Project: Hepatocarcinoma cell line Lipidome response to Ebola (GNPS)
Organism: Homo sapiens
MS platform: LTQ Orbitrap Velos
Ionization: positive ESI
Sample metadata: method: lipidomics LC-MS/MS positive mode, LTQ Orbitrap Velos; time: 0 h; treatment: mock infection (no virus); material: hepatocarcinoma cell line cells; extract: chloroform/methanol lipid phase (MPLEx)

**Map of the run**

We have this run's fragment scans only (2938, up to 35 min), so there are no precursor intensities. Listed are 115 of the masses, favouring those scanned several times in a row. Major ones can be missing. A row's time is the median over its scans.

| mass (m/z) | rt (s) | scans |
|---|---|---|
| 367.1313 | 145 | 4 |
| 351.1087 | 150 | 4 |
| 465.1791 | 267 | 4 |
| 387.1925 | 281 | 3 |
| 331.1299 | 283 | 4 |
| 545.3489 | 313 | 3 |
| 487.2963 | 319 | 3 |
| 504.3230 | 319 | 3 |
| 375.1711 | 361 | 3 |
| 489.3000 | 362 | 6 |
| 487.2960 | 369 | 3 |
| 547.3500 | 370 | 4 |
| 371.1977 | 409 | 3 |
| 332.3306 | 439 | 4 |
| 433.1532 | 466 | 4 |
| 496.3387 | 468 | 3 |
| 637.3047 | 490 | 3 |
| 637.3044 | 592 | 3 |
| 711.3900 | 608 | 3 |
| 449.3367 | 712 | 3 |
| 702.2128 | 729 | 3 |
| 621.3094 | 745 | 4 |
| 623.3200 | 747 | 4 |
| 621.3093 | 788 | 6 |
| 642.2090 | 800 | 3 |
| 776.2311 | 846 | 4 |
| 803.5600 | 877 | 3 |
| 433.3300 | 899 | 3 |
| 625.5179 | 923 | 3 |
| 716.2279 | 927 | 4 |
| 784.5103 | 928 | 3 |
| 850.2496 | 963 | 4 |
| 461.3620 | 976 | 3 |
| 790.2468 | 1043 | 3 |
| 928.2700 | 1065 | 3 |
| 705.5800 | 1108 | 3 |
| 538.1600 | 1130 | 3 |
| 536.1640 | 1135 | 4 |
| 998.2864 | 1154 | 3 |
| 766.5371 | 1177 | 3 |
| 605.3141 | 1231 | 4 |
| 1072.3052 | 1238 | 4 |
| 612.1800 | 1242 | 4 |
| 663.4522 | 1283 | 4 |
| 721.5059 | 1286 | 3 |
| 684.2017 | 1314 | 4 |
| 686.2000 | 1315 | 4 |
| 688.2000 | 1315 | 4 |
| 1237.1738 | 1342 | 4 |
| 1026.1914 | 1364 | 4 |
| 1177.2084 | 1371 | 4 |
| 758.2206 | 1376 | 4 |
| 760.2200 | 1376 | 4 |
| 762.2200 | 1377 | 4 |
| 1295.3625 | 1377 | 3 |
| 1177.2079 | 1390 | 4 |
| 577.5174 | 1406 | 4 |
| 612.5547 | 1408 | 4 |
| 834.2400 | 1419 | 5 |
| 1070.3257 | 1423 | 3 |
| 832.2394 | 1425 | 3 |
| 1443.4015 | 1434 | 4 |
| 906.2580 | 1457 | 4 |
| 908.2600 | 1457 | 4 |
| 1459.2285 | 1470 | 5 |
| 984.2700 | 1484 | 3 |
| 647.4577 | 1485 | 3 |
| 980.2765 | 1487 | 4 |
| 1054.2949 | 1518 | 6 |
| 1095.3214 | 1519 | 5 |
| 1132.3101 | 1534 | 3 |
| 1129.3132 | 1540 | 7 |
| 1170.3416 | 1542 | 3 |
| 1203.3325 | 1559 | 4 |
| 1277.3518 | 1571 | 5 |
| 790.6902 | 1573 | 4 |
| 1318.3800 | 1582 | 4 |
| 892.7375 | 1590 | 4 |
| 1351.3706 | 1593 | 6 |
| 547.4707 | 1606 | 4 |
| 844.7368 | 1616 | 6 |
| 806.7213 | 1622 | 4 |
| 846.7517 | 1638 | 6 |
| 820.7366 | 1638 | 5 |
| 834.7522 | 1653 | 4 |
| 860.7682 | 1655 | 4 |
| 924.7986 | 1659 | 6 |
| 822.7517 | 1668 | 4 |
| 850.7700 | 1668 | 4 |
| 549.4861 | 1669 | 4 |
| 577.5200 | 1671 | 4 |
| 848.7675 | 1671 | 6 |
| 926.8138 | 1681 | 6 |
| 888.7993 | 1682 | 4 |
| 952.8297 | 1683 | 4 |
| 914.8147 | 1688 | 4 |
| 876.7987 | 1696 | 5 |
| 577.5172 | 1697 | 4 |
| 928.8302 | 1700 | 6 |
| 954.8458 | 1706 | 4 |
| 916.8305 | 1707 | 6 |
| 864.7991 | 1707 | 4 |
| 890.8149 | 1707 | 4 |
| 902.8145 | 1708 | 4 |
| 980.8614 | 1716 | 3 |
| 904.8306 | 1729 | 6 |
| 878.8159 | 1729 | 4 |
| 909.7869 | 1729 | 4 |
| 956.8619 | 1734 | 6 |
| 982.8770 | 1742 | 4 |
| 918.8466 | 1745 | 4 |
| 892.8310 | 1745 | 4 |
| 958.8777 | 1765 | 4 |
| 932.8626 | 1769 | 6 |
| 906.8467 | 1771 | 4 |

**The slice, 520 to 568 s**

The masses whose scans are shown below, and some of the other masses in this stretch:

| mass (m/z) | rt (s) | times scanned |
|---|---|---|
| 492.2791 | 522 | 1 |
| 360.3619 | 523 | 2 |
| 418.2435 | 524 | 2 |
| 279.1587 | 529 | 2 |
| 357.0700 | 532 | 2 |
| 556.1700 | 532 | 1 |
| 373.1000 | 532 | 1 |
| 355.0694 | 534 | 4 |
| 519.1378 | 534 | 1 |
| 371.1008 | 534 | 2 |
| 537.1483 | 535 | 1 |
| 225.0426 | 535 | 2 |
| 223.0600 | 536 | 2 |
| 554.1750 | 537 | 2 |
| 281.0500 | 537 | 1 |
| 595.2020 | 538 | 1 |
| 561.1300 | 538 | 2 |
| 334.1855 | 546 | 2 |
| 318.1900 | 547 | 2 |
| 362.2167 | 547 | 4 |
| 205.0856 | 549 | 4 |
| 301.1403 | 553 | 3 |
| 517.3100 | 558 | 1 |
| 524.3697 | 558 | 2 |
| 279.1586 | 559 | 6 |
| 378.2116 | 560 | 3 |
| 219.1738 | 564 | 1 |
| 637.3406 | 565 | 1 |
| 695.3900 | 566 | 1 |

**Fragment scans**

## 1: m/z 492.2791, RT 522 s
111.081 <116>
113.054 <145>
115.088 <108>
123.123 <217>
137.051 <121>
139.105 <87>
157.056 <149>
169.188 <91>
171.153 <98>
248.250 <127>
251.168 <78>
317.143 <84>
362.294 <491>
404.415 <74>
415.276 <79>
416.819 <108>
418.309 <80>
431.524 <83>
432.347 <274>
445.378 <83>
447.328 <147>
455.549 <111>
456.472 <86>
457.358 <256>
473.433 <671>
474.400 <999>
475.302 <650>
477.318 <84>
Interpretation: Composition C23H42NO10+; not identified further. This scan alone may not settle the call. Much of the strong signal is not assigned to this ion.

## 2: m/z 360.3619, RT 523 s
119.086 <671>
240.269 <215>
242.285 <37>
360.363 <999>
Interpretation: [M]+ of C25H46N; a weak lead is (4-ethylphenyl)methyl-dimethyl-tetradecylazanium, CCCCCCCCCCCCCC[N+](C)(C)Cc1ccc(CC)cc1 or something close to it. Confidence 0.62. Likely class: Benzene and substituted derivatives.
Peak formulas, by exact mass:
- 360.363: C25H46N+ precursor
- 242.285: C16H36N+
- 240.269: C16H34N+
- 119.086: C9H11+

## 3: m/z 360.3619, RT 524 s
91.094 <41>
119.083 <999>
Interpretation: Composition C25H46N+; not identified further. Much of the strong signal is not assigned to this ion.

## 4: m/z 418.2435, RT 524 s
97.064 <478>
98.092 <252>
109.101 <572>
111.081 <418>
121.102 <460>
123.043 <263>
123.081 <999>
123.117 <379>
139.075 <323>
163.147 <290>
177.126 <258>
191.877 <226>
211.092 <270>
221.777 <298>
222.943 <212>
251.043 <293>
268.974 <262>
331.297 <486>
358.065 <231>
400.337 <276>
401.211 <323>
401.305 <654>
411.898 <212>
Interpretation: Ion formula probably C20H36NO8+. This scan alone may not settle the call.

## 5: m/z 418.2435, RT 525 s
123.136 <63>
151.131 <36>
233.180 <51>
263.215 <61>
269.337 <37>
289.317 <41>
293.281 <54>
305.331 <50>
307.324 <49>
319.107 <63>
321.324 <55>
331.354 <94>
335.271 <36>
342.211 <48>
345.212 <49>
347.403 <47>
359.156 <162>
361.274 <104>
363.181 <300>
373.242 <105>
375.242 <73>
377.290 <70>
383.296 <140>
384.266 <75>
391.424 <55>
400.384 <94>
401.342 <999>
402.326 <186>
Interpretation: Ion formula probably C20H36NO8+. This scan alone may not settle the call. Much of the strong signal is not assigned to this ion.

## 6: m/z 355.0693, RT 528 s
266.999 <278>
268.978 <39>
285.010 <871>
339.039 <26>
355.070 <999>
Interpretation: Reads as siloxane background ion. Confidence 0.95.

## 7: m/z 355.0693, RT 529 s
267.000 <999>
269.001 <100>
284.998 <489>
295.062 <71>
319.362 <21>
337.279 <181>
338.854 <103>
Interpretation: Reads as siloxane background ion. This scan alone may not settle the call. Confidence 0.93.

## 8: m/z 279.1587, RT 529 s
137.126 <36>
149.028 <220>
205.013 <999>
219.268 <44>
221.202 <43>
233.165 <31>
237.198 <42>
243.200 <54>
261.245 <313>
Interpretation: Composition C16H23O4+; not identified further. This scan alone may not settle the call. Much of the strong signal is not assigned to this ion.

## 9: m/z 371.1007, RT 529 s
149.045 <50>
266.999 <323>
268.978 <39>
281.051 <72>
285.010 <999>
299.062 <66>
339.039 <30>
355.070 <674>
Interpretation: Reads as siloxane background ion. This scan alone may not settle the call. Confidence 0.93.

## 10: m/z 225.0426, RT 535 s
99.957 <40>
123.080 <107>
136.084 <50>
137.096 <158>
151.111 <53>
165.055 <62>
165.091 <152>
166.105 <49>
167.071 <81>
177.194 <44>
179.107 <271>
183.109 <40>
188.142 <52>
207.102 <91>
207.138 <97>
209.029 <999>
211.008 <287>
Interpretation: Unassigned.

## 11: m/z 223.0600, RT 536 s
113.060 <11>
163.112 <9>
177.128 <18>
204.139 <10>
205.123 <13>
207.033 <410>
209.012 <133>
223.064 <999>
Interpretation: Reads as siloxane background ion. Confidence 0.95.

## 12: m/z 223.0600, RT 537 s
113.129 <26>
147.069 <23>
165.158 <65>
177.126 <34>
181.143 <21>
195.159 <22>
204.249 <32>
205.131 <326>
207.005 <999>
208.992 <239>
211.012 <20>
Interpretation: Reads as siloxane background ion. This scan alone may not settle the call. Confidence 0.93.

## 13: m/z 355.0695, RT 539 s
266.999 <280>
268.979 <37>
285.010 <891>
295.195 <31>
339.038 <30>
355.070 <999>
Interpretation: Reads as siloxane background ion. Confidence 0.95.

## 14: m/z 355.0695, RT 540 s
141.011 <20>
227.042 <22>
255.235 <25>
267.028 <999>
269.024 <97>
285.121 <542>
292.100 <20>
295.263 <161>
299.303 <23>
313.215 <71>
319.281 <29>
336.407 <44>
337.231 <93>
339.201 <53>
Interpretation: Reads as siloxane background ion. This scan alone may not settle the call. Confidence 0.93.

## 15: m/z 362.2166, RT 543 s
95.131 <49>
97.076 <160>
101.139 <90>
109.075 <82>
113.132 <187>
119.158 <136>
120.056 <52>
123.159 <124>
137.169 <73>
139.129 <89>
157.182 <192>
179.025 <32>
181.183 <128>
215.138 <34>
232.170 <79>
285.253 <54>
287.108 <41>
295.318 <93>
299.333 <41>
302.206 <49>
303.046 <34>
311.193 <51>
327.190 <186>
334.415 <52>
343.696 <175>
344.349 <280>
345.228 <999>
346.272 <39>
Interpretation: Fragments with one fitting formula: 120.056 C6H6N3+, 113.132 C8H17+, 97.076 C5H9N2+.

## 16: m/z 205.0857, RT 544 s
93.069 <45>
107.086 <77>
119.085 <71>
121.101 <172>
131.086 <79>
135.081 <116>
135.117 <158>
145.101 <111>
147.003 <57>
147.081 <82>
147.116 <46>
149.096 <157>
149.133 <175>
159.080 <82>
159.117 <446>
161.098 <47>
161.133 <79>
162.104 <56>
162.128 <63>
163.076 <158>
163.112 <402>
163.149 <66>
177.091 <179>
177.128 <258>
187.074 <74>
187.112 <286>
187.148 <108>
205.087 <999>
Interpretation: Ion formula probably C12H13O3+. This scan alone may not settle the call.

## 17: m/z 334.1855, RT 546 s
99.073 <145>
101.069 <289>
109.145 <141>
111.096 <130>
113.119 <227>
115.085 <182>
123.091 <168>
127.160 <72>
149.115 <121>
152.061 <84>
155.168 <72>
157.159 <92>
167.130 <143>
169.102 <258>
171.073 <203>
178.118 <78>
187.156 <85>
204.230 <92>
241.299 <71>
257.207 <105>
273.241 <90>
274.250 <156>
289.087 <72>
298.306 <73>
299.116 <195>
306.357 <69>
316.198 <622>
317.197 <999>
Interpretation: Composition C15H28NO7+; not identified further. This scan alone may not settle the call. Much of the strong signal is not assigned to this ion.

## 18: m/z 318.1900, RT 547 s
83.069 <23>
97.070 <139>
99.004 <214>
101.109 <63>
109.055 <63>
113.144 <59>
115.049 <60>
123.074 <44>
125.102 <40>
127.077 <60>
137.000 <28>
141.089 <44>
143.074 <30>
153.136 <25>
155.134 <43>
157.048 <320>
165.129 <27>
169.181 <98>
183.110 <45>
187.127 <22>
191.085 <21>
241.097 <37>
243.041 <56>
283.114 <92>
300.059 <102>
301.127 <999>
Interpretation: Composition C15H28NO6+; not identified further. This scan alone may not settle the call. Much of the strong signal is not assigned to this ion.

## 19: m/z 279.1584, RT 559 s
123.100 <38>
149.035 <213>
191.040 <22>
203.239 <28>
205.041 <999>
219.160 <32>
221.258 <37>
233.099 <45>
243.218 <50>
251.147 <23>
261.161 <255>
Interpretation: Composition C16H23O4+; not identified further. This scan alone may not settle the call. Much of the strong signal is not assigned to this ion.

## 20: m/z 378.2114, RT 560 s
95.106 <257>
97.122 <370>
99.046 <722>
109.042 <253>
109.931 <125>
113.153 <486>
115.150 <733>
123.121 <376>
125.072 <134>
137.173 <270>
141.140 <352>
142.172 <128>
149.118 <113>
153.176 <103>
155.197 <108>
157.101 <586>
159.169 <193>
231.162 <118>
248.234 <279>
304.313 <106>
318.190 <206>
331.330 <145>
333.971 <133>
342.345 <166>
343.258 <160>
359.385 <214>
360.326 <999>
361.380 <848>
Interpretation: Losses from the precursor: C2H4O2 to 318.190. Fragments with one fitting formula: 157.101 C12H13+.

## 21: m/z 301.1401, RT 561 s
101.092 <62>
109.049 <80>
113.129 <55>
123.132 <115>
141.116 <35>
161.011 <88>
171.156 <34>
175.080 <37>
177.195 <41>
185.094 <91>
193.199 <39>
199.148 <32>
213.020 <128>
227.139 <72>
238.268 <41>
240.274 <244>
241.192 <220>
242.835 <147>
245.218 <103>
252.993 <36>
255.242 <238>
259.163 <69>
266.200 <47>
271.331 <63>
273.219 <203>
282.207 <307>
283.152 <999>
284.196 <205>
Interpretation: Ion formula probably C16H22NaO4+. Much of the strong signal is not assigned to this ion.

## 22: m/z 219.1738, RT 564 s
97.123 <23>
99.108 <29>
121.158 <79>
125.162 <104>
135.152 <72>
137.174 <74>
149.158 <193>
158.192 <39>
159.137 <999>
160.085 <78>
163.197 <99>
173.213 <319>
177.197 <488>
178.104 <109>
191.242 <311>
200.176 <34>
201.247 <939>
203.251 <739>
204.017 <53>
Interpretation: Ion formula probably C15H23O+. This scan alone may not settle the call. Much of the strong signal is not assigned to this ion.

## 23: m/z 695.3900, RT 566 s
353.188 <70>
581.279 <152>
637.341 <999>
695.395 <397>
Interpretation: Formula only (level 4): C38H47FN10O2, [M+H]+.
Peak formulas, by exact mass:
- 695.395: C38H48FN10O2+ precursor
- 637.341: C36H42FN8O2+
- 581.279: C32H34FN8O2+
- 353.188: C19H22FN6+

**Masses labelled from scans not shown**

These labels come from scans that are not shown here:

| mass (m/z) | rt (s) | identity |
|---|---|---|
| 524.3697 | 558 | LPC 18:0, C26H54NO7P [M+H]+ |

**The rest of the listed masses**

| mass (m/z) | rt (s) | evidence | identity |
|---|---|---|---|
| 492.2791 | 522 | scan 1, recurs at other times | probably C23H42NO10+ (the spectrum may be mixed) (perhaps background, or a peak's tail) |
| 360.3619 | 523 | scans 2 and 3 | tentatively (4-ethylphenyl)methyl-dimethyl-tetradecylazanium or an isomer, C25H46N [M]+, usually a lab contaminant |
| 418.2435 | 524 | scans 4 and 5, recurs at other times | tentatively C20H36NO8+ (perhaps background, or a peak's tail) |
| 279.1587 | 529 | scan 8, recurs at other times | probably C16H23O4+ (the spectrum may be mixed) (perhaps background, or a peak's tail) |
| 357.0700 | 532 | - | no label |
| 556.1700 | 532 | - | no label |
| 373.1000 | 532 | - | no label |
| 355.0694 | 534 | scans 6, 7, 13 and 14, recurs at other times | probably a siloxane background ion (perhaps background, or a peak's tail) |
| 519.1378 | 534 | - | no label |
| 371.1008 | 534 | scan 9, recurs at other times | probably a siloxane background ion (perhaps background, or a peak's tail) |
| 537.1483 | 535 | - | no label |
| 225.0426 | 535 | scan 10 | no label |
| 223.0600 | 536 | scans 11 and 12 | probably a siloxane background ion |
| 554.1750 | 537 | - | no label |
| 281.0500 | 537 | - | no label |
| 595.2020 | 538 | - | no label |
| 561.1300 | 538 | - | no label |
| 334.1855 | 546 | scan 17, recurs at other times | probably C15H28NO7+ (the spectrum may be mixed) (perhaps background, or a peak's tail) |
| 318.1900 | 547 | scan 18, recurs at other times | probably C15H28NO6+ (the spectrum may be mixed) (perhaps background, or a peak's tail) |
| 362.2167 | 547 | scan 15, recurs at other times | no label (perhaps background, or a peak's tail) |
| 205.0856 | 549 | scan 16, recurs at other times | tentatively C12H13O3+ (perhaps background, or a peak's tail) |
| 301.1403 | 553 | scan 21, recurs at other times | tentatively C16H22NaO4+ (the spectrum may be mixed) (perhaps background, or a peak's tail) |
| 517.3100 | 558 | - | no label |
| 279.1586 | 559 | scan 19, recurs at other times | probably C16H23O4+ (the spectrum may be mixed) (perhaps background, or a peak's tail) |
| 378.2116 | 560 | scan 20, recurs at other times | no label (perhaps background, or a peak's tail) |
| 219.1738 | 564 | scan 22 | tentatively C15H23O+ (the spectrum may be mixed) |
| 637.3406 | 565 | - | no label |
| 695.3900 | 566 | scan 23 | probably C38H47FN10O2 [M+H]+ |